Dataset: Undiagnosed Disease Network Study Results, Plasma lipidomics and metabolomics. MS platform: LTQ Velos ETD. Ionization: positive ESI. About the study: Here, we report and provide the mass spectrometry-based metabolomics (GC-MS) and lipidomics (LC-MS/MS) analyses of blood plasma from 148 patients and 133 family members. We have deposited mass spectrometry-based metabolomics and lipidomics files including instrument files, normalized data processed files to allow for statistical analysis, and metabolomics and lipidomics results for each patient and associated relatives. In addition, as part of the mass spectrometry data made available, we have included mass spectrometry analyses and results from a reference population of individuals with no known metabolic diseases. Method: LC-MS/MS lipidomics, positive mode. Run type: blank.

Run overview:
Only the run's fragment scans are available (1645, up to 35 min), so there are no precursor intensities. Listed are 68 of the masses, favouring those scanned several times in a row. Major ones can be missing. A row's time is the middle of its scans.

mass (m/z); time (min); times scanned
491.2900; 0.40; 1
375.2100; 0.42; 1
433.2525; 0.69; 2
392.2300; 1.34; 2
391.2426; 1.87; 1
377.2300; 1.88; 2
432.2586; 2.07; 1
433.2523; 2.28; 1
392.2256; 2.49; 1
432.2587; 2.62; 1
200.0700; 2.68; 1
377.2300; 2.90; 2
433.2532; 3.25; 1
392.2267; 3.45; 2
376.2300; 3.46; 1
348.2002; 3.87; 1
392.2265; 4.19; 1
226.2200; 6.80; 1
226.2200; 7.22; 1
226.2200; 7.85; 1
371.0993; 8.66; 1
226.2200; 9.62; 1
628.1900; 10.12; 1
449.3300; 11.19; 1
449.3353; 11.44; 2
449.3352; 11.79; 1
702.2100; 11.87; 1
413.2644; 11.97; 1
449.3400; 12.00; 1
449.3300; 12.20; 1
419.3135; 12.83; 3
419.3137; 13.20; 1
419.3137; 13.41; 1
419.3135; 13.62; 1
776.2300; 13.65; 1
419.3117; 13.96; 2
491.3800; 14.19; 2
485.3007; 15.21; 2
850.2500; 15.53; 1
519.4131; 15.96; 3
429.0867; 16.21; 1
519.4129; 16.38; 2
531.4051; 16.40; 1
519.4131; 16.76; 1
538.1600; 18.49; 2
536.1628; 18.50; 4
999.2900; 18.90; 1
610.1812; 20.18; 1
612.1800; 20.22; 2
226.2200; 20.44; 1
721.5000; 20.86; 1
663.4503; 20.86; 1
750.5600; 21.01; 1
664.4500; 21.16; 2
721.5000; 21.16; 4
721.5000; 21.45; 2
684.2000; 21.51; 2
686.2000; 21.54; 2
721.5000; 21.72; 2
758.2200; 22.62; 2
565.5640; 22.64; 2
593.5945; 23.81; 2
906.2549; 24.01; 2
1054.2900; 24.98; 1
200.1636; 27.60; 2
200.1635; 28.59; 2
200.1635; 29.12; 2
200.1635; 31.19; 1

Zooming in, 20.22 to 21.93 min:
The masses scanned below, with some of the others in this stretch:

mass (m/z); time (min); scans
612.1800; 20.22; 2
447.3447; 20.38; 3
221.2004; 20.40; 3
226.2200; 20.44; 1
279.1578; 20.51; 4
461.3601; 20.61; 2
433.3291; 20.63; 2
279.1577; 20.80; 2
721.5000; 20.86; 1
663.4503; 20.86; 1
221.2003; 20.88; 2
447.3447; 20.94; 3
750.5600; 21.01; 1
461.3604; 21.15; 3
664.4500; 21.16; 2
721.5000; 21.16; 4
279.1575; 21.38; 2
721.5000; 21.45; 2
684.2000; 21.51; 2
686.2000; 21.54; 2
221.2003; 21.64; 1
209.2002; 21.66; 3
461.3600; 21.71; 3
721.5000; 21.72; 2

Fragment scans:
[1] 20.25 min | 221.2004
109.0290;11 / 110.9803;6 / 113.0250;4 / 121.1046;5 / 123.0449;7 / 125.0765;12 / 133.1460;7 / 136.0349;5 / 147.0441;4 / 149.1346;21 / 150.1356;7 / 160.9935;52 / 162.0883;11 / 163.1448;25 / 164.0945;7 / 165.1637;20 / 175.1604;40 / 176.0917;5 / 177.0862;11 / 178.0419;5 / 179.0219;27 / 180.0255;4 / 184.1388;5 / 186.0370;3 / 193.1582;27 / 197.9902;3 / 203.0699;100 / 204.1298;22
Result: By mass alone: 165.1637 C12H21+. No formula scored well. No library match.

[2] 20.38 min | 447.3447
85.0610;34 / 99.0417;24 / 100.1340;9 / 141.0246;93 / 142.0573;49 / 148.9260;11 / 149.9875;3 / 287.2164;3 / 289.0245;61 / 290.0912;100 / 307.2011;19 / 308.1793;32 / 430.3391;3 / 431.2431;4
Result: Tentative composition C28H47O4+. A better scan would help confirm this. Some main peaks are unassigned, so the spectrum may be mixed.

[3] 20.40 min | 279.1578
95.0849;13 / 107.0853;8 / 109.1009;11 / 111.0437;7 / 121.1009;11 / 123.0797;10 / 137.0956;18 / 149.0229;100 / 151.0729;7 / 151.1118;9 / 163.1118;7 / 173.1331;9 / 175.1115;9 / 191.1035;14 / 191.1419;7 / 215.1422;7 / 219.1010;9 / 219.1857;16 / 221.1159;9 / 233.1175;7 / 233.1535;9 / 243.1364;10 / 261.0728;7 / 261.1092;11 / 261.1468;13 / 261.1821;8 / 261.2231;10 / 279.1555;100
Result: C16H23O4+; most likely C16H22O4 as [M+H]+. No structure assigned.
Structure candidates for C16H22O4 [M+H]+, most likely first: 0.16 Dibutyl phthalate, CCCCOC(=O)c1ccccc1C(=O)OCCCC; 0.09 Octyl hydrogen phthalate, CCCCCCCCOC(=O)c1ccccc1C(=O)O; 0.03 bis(prop-1-ynyl) decanedioate, CC#COC(=O)CCCCCCCCC(=O)OC#CC; 0.72 none of these
Peak formulas, by exact mass: 95.0849 C7H11+; 107.0853 C8H11+; 109.1009 C8H13+; 111.0437 C6H7O2+; 121.1009 C9H13+; 123.0797 C8H11O+; 137.0956 C9H13O+; 149.0229 C8H5O3+; 151.1118 C10H15O+; 163.1118 C11H15O+; 173.1331 C13H17+; 175.1115 C12H15O+; 191.1419 C13H19O+; 215.1422 C15H19O+; 219.1010 C13H15O3+; 221.1159 C13H17O3+; 233.1175 C14H17O3+; 233.1535 C15H21O2+; 243.1364 C16H19O2+; 261.1468 C16H21O3+

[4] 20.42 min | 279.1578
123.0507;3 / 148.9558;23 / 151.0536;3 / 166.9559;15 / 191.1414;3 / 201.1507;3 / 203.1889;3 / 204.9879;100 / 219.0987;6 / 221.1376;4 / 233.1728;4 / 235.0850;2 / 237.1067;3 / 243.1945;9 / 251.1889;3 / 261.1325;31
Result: Ion formula C16H23O4+; adduct and structure open. A better scan would help confirm this. Some main peaks are unassigned, so the spectrum may be mixed.

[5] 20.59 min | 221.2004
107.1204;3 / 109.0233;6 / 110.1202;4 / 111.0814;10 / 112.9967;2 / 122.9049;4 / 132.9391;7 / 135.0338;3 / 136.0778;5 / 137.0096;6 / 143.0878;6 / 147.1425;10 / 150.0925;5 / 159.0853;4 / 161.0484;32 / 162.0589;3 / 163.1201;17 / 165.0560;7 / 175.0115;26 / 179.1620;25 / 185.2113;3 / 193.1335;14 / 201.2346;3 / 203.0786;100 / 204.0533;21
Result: No formula scored well. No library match.

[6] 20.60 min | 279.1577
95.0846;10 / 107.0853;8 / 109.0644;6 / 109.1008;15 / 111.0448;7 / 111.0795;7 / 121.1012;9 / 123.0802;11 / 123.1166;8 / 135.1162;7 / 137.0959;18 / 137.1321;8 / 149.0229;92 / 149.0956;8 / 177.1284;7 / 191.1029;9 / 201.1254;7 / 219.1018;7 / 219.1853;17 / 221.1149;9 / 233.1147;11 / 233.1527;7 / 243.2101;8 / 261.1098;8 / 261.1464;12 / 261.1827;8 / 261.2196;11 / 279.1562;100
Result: C16H23O4+; most likely C16H22O4 as [M+H]+. No structure assigned.
Structure candidates for C16H22O4 [M+H]+, most likely first: 0.16 Dibutyl phthalate, CCCCOC(=O)c1ccccc1C(=O)OCCCC; 0.06 Octyl hydrogen phthalate, CCCCCCCCOC(=O)c1ccccc1C(=O)O; 0.03 Diisobutyl phthalate, CC(C)COC(=O)c1ccccc1C(=O)OCC(C)C; 0.75 none of these
Peak formulas, by exact mass: 95.0846 C7H11+; 107.0853 C8H11+; 109.0644 C7H9O+; 109.1008 C8H13+; 111.0448 C6H7O2+; 111.0795 C7H11O+; 121.1012 C9H13+; 123.0802 C8H11O+; 123.1166 C9H15+; 135.1162 C10H15+; 137.0959 C9H13O+; 137.1321 C10H17+; 149.0229 C8H5O3+; 149.0956 C10H13O+; 177.1284 C12H17O+; 219.1018 C13H15O3+; 233.1527 C15H21O2+; 279.1562 C16H23O4+ precursor

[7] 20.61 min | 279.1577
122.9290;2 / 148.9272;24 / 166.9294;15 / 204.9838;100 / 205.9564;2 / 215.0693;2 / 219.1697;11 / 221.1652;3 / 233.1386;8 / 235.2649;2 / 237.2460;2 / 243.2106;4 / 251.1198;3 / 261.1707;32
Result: Ion formula C16H23O4+; adduct and structure open. A better scan would help confirm this. Some main peaks are unassigned, so the spectrum may be mixed.

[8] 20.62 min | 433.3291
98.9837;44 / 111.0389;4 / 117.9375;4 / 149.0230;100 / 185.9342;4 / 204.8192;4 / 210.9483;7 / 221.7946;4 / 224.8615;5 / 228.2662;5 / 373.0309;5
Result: Tentative composition C27H45O4+.
Structure candidates for C27H44O4 [M+H]+, most likely first: 0.16 2-O-decyl 1-O-nonyl benzene-1,2-dicarboxylate, CCCCCCCCCCOC(=O)c1ccccc1C(=O)OCCCCCCCCC; 0.84 none of these
Peak formulas, by exact mass: 149.0230 C8H5O3+

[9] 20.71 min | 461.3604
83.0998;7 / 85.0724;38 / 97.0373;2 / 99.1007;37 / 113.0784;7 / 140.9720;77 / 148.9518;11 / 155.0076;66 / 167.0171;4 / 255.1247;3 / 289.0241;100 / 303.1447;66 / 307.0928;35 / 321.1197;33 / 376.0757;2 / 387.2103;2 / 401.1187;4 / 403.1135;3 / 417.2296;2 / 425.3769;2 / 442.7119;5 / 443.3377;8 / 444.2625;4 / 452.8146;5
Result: Tentative composition C29H49O4+. A better scan would help confirm this. Some main peaks are unassigned, so the spectrum may be mixed.

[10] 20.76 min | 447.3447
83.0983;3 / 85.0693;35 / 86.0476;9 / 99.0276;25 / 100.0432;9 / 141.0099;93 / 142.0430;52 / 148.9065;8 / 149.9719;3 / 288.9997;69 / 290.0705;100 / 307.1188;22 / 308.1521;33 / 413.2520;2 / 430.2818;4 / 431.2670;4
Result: Tentative composition C28H47O4+. A better scan would help confirm this. Some main peaks are unassigned, so the spectrum may be mixed.

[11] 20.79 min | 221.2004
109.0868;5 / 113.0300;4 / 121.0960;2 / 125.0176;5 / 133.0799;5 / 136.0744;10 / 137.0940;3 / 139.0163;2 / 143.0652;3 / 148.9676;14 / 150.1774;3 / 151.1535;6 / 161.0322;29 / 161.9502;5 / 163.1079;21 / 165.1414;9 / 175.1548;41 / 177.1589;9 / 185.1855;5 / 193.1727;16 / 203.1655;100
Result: Tentative composition C14H25N2+. Some main peaks are unassigned, so the spectrum may be mixed.

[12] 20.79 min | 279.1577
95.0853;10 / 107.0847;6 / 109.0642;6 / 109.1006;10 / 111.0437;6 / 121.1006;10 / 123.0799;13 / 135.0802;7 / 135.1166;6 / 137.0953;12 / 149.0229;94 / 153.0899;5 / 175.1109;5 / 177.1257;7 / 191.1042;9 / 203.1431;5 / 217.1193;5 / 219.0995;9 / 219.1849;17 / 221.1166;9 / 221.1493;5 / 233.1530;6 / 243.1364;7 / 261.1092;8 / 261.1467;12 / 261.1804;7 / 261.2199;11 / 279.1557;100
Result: C16H23O4+; most likely C16H22O4 as [M+H]+. No structure assigned.
Structure candidates for C16H22O4 [M+H]+, most likely first: 0.26 Dibutyl phthalate, CCCCOC(=O)c1ccccc1C(=O)OCCCC; 0.08 Octyl hydrogen phthalate, CCCCCCCCOC(=O)c1ccccc1C(=O)O; 0.03 Diisobutyl phthalate, CC(C)COC(=O)c1ccccc1C(=O)OCC(C)C; 0.63 none of these
Peak formulas, by exact mass: 95.0853 C7H11+; 107.0847 C8H11+; 109.0642 C7H9O+; 109.1006 C8H13+; 111.0437 C6H7O2+; 121.1006 C9H13+; 123.0799 C8H11O+; 135.0802 C9H11O+; 135.1166 C10H15+; 137.0953 C9H13O+; 149.0229 C8H5O3+; 153.0899 C9H13O2+; 175.1109 C12H15O+; 203.1431 C14H19O+; 221.1166 C13H17O3+; 233.1530 C15H21O2+; 243.1364 C16H19O2+; 261.1467 C16H21O3+; 279.1557 C16H23O4+ precursor

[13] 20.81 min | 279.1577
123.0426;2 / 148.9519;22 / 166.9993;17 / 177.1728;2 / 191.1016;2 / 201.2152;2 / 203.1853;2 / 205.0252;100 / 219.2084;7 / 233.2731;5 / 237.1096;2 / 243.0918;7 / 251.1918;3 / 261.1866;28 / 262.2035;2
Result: Ion formula C16H23O4+; adduct and structure open. A better scan would help confirm this. Some main peaks are unassigned, so the spectrum may be mixed.

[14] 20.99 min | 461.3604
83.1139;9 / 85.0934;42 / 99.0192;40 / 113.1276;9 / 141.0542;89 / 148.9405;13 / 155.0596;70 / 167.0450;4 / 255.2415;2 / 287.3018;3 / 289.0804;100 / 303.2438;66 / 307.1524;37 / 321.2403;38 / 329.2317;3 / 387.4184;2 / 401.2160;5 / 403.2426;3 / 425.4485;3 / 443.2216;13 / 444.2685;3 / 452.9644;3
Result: Tentative composition C29H49O4+. A better scan would help confirm this. Some main peaks are unassigned, so the spectrum may be mixed.

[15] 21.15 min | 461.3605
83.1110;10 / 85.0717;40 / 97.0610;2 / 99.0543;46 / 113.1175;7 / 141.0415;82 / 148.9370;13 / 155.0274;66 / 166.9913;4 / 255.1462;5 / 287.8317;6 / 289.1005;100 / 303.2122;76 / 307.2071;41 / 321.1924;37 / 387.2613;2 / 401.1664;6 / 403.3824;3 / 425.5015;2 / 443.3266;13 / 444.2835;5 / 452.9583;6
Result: Tentative composition C29H49O4+. A better scan would help confirm this. Some main peaks are unassigned, so the spectrum may be mixed.

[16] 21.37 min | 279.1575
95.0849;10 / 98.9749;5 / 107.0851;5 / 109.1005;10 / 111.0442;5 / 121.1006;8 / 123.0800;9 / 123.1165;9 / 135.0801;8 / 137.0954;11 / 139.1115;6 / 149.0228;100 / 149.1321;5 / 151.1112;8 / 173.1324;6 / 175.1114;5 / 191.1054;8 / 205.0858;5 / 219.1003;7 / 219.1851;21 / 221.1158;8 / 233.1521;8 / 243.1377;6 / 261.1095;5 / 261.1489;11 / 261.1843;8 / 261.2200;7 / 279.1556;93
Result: C16H23O4+; most likely C16H22O4 as [M+H]+. No structure assigned.
Structure candidates for C16H22O4 [M+H]+, most likely first: 0.16 Dibutyl phthalate, CCCCOC(=O)c1ccccc1C(=O)OCCCC; 0.08 Octyl hydrogen phthalate, CCCCCCCCOC(=O)c1ccccc1C(=O)O; 0.05 MEHP, CCCCC(CC)COC(=O)c1ccccc1C(=O)O; 0.05 Diisobutyl phthalate, CC(C)COC(=O)c1ccccc1C(=O)OCC(C)C; 0.66 none of these
Peak formulas, by exact mass: 95.0849 C7H11+; 107.0851 C8H11+; 109.1005 C8H13+; 111.0442 C6H7O2+; 121.1006 C9H13+; 123.0800 C8H11O+; 123.1165 C9H15+; 135.0801 C9H11O+; 137.0954 C9H13O+; 139.1115 C9H15O+; 149.0228 C8H5O3+; 149.1321 C11H17+; 151.1112 C10H15O+; 173.1324 C13H17+; 175.1114 C12H15O+; 191.1054 C12H15O2+; 205.0858 C12H13O3+; 219.1003 C13H15O3+; 221.1158 C13H17O3+; 233.1521 C15H21O2+; 243.1377 C16H19O2+; 261.1489 C16H21O3+

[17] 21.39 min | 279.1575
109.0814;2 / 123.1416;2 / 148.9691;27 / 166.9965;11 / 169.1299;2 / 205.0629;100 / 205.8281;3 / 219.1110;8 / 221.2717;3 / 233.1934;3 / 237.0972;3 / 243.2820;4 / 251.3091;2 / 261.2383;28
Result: Ion formula C16H23O4+; adduct and structure open. A better scan would help confirm this. Some main peaks are unassigned, so the spectrum may be mixed.

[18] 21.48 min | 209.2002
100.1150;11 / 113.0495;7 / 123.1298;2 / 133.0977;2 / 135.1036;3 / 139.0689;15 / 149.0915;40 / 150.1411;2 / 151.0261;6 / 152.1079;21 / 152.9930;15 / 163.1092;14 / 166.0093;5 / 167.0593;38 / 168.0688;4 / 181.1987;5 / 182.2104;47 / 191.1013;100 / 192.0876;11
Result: No formula scored well. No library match.

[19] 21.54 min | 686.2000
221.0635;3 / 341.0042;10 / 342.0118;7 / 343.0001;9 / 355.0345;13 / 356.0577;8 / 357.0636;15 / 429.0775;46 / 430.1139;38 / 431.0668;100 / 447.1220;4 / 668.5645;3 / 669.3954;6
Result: Reads as siloxane background ion. A better scan would help confirm this.

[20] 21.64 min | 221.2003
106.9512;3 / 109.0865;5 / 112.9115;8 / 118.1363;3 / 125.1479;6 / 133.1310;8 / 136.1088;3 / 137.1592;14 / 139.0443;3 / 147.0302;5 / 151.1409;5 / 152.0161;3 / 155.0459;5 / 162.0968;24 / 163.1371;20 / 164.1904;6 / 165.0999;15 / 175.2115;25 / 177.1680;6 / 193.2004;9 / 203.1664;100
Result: Tentative composition C14H25N2+.
Peak formulas, by exact mass: 203.1664 C14H21N+•

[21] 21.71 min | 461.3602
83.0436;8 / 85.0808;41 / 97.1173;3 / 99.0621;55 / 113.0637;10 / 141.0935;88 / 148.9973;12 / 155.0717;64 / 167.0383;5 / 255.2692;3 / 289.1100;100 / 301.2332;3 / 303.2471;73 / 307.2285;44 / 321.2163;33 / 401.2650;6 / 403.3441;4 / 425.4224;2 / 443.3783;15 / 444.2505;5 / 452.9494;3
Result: Tentative composition C29H49O4+. A better scan would help confirm this. Some main peaks are unassigned, so the spectrum may be mixed.

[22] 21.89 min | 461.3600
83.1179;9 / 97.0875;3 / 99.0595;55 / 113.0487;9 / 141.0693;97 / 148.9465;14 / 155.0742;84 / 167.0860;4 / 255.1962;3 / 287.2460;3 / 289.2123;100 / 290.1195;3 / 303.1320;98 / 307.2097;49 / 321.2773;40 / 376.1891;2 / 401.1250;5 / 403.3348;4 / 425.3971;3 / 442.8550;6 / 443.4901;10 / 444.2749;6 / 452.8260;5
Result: Tentative composition C29H49O4+. A better scan would help confirm this. Some main peaks are unassigned, so the spectrum may be mixed.

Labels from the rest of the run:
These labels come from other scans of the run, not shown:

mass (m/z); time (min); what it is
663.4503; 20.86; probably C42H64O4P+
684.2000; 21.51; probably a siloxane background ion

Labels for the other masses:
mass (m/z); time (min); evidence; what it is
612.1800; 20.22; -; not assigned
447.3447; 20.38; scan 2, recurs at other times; tentatively C28H47O4+ (the spectrum may be mixed) (perhaps background, or a peak's tail)
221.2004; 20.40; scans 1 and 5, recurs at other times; not assigned (perhaps background, or a peak's tail)
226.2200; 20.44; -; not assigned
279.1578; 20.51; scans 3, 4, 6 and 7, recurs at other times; probably C16H22O4 [M+H]+ (perhaps background, or a peak's tail)
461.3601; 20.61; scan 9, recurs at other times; tentatively C29H49O4+ (the spectrum may be mixed) (perhaps background, or a peak's tail)
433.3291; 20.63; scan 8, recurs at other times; tentatively C27H45O4+ (perhaps background, or a peak's tail)
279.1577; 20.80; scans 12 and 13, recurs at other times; probably C16H22O4 [M+H]+ (perhaps background, or a peak's tail)
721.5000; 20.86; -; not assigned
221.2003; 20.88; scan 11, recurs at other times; tentatively C14H25N2+ (the spectrum may be mixed) (perhaps background, or a peak's tail)
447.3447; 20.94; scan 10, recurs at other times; tentatively C28H47O4+ (the spectrum may be mixed) (perhaps background, or a peak's tail)
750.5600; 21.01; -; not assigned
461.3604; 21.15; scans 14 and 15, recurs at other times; tentatively C29H49O4+ (the spectrum may be mixed) (perhaps background, or a peak's tail)
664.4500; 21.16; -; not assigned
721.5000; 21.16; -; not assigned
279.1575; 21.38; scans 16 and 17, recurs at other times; probably C16H22O4 [M+H]+ (perhaps background, or a peak's tail)
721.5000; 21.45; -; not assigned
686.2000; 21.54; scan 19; probably a siloxane background ion
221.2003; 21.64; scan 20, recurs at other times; tentatively C14H25N2+ (perhaps background, or a peak's tail)
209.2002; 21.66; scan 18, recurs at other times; not assigned (perhaps background, or a peak's tail)
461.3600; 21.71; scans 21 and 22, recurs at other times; tentatively C29H49O4+ (the spectrum may be mixed) (perhaps background, or a peak's tail)
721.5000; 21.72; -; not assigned